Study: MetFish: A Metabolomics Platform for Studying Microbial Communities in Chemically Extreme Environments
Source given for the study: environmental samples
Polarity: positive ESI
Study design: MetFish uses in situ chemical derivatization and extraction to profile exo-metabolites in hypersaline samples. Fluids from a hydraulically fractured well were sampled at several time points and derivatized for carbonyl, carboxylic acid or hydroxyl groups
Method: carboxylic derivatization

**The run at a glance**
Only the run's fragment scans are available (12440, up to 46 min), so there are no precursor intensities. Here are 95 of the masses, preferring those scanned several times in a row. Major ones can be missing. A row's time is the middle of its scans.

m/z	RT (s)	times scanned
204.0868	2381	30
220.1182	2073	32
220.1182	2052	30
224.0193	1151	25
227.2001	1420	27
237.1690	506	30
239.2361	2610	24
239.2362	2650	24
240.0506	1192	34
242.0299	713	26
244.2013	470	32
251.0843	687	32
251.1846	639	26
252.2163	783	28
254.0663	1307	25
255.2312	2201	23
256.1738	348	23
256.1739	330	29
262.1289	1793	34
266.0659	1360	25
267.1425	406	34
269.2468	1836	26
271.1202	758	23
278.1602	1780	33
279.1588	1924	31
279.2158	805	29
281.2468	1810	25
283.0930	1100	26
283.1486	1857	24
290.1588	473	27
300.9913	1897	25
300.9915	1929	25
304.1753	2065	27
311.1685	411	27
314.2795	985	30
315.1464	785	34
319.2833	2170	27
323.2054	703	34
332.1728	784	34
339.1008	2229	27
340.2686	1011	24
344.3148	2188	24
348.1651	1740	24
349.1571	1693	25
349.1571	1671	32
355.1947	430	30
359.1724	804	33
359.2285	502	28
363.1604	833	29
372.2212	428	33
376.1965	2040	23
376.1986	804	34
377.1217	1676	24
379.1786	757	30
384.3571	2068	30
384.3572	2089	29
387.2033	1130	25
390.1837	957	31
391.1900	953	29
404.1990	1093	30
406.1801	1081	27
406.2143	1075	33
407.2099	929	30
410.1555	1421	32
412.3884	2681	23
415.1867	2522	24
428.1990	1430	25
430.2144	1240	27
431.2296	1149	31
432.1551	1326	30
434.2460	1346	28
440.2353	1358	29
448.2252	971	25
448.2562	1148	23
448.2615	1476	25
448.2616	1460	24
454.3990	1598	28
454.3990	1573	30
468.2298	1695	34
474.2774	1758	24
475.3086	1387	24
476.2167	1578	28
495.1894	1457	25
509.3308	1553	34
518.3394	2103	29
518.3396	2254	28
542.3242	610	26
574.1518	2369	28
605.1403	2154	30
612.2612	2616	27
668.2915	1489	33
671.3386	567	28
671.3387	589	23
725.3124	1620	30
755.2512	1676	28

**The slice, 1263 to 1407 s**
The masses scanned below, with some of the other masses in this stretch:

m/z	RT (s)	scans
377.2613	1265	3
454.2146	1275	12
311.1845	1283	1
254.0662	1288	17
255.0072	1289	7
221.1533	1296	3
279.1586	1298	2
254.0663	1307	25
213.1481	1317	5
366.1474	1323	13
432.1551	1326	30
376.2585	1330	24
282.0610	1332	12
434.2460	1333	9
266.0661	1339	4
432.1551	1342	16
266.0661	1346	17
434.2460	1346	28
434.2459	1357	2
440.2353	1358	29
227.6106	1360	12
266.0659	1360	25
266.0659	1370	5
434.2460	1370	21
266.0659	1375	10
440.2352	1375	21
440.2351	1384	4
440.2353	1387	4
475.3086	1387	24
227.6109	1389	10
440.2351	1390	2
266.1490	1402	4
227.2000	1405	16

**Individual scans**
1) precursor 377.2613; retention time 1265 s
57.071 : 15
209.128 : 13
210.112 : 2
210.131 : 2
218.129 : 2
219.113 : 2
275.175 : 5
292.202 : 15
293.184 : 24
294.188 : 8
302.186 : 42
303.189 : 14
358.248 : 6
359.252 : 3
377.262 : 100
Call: Likely CC(C)(C)C(=O)Nc1cc(NC(=O)C(C)(C)C)cc(NC(=O)C(C)(C)C)c1 (C21H33N3O3, [M+H]+). The selected precursor is its M+1 isotope peak.

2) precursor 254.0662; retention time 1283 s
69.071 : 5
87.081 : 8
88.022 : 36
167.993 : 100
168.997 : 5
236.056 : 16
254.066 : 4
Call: Losses from the precursor: H2O to 236.056. C12H16NOS2+; most likely C12H15NOS2 as [M+H]+. No structure assigned. Likely class: Benzothiazoles.
Possible structures for C12H15NOS2 [M+H]+ (probability): 4-(1,3-benzothiazol-2-ylsulfanyl)-2-methylbutan-2-ol, CC(C)(O)CCSc1nc2ccccc2s1 0.04 | 5-(1,3-benzothiazol-2-ylsulfanyl)pentan-1-ol, OCCCCCSc1nc2ccccc2s1 0.04 | 3-(1,3-benzothiazol-2-ylsulfanyl)pentan-3-ol, CCC(O)(CC)Sc1nc2ccccc2s1 0.03 | none of these 0.89

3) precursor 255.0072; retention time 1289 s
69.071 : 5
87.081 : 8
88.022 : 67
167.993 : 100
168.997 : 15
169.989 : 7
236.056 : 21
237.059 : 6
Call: C10H11N2S3+; most likely C10H10N2S3 as [M+H]+. No structure assigned. Likely class: Benzothiazoles.
Possible structures for C10H10N2S3 [M+H]+ (probability): 1,3-benzothiazol-2-yl N,N-dimethylcarbamodithioate, CN(C)C(=S)Sc1nc2ccccc2s1 0.26 | c1ccc2sc(SC3NCCS3)nc2c1 (in silico) 0.03 | none of these 0.71

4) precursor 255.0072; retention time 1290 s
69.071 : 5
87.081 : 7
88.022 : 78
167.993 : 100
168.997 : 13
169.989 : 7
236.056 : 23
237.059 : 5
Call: C10H11N2S3+; most likely C10H10N2S3 as [M+H]+. No structure assigned. Likely class: Benzothiazoles.
Possible structures for C10H10N2S3 [M+H]+ (probability): 1,3-benzothiazol-2-yl N,N-dimethylcarbamodithioate, CN(C)C(=S)Sc1nc2ccccc2s1 0.26 | c1ccc2sc(SC3NCCS3)nc2c1 (in silico) 0.03 | none of these 0.71

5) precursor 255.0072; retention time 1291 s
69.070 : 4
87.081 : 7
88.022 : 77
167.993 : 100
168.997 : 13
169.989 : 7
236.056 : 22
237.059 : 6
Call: C10H11N2S3+; most likely C10H10N2S3 as [M+H]+. No structure assigned. Likely class: Benzothiazoles.
Possible structures for C10H10N2S3 [M+H]+ (probability): 1,3-benzothiazol-2-yl N,N-dimethylcarbamodithioate, CN(C)C(=S)Sc1nc2ccccc2s1 0.26 | c1ccc2sc(SC3NCCS3)nc2c1 (in silico) 0.03 | none of these 0.71

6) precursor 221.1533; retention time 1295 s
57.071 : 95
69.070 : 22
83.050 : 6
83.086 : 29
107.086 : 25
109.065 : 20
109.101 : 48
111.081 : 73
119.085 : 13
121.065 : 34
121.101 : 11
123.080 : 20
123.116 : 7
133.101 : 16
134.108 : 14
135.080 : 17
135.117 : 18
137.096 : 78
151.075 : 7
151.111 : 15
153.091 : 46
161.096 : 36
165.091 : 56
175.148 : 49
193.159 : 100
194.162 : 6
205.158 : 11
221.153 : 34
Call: Composition C14H21O2+; not identified further.

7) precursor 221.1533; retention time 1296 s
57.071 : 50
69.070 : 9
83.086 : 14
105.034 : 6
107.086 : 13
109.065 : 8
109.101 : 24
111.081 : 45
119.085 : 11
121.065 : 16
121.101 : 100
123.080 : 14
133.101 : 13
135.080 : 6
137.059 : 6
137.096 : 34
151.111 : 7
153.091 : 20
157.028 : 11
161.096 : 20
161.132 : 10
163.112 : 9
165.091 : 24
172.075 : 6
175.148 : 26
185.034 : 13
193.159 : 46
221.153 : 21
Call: Composition C14H21O2+; not identified further.

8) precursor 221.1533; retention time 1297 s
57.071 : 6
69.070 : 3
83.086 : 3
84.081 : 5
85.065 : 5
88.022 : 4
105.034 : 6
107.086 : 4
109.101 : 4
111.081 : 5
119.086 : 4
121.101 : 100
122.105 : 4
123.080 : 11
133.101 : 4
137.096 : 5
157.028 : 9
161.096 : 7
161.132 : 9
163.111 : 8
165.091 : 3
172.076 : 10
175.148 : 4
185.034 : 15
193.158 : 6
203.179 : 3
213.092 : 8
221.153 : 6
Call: Composition C14H21O2+; not identified further.

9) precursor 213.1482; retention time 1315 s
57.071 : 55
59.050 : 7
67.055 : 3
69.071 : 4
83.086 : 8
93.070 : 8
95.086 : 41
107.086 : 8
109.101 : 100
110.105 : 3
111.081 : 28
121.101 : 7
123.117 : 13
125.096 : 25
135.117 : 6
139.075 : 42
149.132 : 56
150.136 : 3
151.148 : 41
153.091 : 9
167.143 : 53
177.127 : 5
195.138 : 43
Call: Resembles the [M+H]+ spectrum of 2-((1S)-1-Hydroxypentyl)-4-methoxy-2,3-dihydropyran-6-one (CCCCC(O)C1CC(OC)=CC(=O)O1, m/z 215.1278); the precursor differs by +CH2 -O. Likely C12H20O3, observed as [M+H]+. Treat the relationship as a lead only.

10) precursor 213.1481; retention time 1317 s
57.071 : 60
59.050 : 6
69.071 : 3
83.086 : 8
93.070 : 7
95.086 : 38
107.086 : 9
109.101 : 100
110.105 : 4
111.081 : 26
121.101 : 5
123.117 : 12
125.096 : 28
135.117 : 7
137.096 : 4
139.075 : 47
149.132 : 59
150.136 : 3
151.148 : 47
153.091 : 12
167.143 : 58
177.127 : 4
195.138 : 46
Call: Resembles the [M+H]+ spectrum of 2-((1S)-1-Hydroxypentyl)-4-methoxy-2,3-dihydropyran-6-one (CCCCC(O)C1CC(OC)=CC(=O)O1, m/z 215.1278); the precursor differs by +CH2 -O. Likely C12H20O3, observed as [M+H]+. The link is tentative.

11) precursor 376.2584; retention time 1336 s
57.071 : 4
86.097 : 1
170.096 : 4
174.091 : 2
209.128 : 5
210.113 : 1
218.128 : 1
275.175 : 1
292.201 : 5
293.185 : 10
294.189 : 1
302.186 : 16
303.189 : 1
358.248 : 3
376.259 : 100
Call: Likely CC(C)(C)C(=O)Nc1cc(NC(=O)C(C)(C)C)cc(NC(=O)C(C)(C)C)c1 (C21H33N3O3, [M+H]+). Likely class: Benzene and substituted derivatives.
Possible structures for C21H33N3O3 [M+H]+ (probability): CC(C)(C)C(=O)Nc1cc(NC(=O)C(C)(C)C)cc(NC(=O)C(C)(C)C)c1 0.76 | none of these 0.24

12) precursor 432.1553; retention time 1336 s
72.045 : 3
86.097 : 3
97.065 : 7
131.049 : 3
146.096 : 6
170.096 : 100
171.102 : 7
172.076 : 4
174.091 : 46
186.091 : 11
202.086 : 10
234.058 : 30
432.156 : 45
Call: Tentative composition C19H27N3NaO5S+. Another ion of the same compound would help confirm this.

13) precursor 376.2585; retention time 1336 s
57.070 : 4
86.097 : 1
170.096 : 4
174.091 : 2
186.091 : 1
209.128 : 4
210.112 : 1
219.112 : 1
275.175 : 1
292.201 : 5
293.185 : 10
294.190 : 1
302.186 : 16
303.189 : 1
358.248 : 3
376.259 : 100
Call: Likely CC(C)(C)C(=O)Nc1cc(NC(=O)C(C)(C)C)cc(NC(=O)C(C)(C)C)c1 (C21H33N3O3, [M+H]+). Likely class: Benzene and substituted derivatives.
Possible structures for C21H33N3O3 [M+H]+ (probability): CC(C)(C)C(=O)Nc1cc(NC(=O)C(C)(C)C)cc(NC(=O)C(C)(C)C)c1 0.76 | none of these 0.24

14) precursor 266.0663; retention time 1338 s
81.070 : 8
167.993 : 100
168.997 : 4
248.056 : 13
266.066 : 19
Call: [M+H]+ of C13H15NOS2; a weak lead is 2-(1,3-benzothiazol-2-ylsulfanyl)cyclohexan-1-ol, OC1CCCCC1Sc1nc2ccccc2s1 or something close to it. Likely class: Benzothiazoles.
Possible structures for C13H15NOS2 [M+H]+ (probability): 2-(1,3-benzothiazol-2-ylsulfanyl)cyclohexan-1-ol, OC1CCCCC1Sc1nc2ccccc2s1 0.46 | none of these 0.54

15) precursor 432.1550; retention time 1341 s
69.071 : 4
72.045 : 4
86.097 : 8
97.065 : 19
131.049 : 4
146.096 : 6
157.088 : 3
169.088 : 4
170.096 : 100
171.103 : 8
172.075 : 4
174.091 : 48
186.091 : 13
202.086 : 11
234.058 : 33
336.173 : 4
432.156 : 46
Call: Small ions: 170.096 C12H12N+, 146.096 C10H12N+, 97.065 C6H9O+, 86.097 C5H12N+.

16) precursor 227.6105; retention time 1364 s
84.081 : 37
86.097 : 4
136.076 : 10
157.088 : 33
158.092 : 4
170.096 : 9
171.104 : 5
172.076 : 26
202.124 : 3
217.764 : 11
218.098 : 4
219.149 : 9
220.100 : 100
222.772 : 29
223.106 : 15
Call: Unknown.

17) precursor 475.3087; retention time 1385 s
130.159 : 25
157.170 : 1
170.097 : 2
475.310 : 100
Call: Small ions: 170.097 C12H12N+, 130.159 C8H20N+. Candidate ion formulas, none certain: C26H43N4O2S+ 0.20.

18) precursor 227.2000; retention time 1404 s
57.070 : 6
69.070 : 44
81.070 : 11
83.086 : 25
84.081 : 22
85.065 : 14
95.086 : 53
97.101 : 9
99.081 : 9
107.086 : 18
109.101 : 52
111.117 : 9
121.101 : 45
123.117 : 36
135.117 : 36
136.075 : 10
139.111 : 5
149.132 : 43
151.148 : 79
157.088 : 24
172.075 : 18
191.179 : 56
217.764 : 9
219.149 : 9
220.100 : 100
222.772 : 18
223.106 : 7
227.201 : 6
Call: Losses from the precursor: 2 H2O to 191.179. Small ions: 151.148 C11H19+, 123.117 C9H15+, 109.101 C8H13+, 95.086 C7H11+, 69.070 C5H9+.

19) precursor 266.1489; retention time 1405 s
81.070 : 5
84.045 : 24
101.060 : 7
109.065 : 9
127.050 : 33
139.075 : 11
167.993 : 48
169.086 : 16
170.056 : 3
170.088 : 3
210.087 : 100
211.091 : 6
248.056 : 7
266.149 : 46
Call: Losses from the precursor: C4H8 to 210.087. Small ions: 127.050 C5H7N2O2+, 109.065 C7H9O+, 101.060 C5H9O2+, 84.045 C4H6NO+.

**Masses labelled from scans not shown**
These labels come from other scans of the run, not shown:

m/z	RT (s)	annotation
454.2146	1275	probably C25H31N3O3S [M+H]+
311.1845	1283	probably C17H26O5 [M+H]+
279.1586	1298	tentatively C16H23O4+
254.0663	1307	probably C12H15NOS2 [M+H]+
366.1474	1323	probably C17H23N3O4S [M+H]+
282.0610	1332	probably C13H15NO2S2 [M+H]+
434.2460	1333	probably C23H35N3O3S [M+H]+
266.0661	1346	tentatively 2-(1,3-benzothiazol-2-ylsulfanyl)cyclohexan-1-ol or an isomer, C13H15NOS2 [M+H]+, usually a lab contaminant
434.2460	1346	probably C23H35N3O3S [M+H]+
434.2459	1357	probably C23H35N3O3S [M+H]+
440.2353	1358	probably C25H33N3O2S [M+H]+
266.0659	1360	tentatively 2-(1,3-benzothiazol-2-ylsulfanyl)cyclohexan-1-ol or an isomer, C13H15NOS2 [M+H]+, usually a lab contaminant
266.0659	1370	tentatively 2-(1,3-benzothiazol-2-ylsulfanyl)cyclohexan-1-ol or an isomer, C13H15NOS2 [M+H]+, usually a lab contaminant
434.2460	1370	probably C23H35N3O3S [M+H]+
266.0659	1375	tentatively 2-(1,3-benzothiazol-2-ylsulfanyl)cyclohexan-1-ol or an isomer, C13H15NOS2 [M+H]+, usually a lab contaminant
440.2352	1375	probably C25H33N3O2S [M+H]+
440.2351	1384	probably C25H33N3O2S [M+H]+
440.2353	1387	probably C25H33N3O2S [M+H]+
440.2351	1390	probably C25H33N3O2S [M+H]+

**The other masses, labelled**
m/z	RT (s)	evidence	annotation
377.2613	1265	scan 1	perhaps an isotope peak of C21H34N3O3+
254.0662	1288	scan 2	probably C12H15NOS2 [M+H]+
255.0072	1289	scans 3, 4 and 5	probably C10H10N2S3 [M+H]+
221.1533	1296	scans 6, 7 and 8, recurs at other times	C14H21O2+ (perhaps background, or a peak's tail)
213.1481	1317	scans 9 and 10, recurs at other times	probably C12H20O3 [M+H]+ (perhaps background, or a peak's tail)
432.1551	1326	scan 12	tentatively C19H27N3NaO5S+
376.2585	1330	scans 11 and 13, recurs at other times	likely CC(C)(C)C(=O)Nc1cc(NC(=O)C(C)(C)C)cc(NC(=O)C(C)(C)C)c1, C21H33N3O3 [M+H]+, usually a lab contaminant (perhaps background, or a peak's tail)
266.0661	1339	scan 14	tentatively 2-(1,3-benzothiazol-2-ylsulfanyl)cyclohexan-1-ol or an isomer, C13H15NOS2 [M+H]+, usually a lab contaminant
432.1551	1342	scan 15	unassigned
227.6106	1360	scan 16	unassigned
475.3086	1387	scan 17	unassigned
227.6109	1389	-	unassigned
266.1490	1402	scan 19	unassigned
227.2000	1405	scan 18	unassigned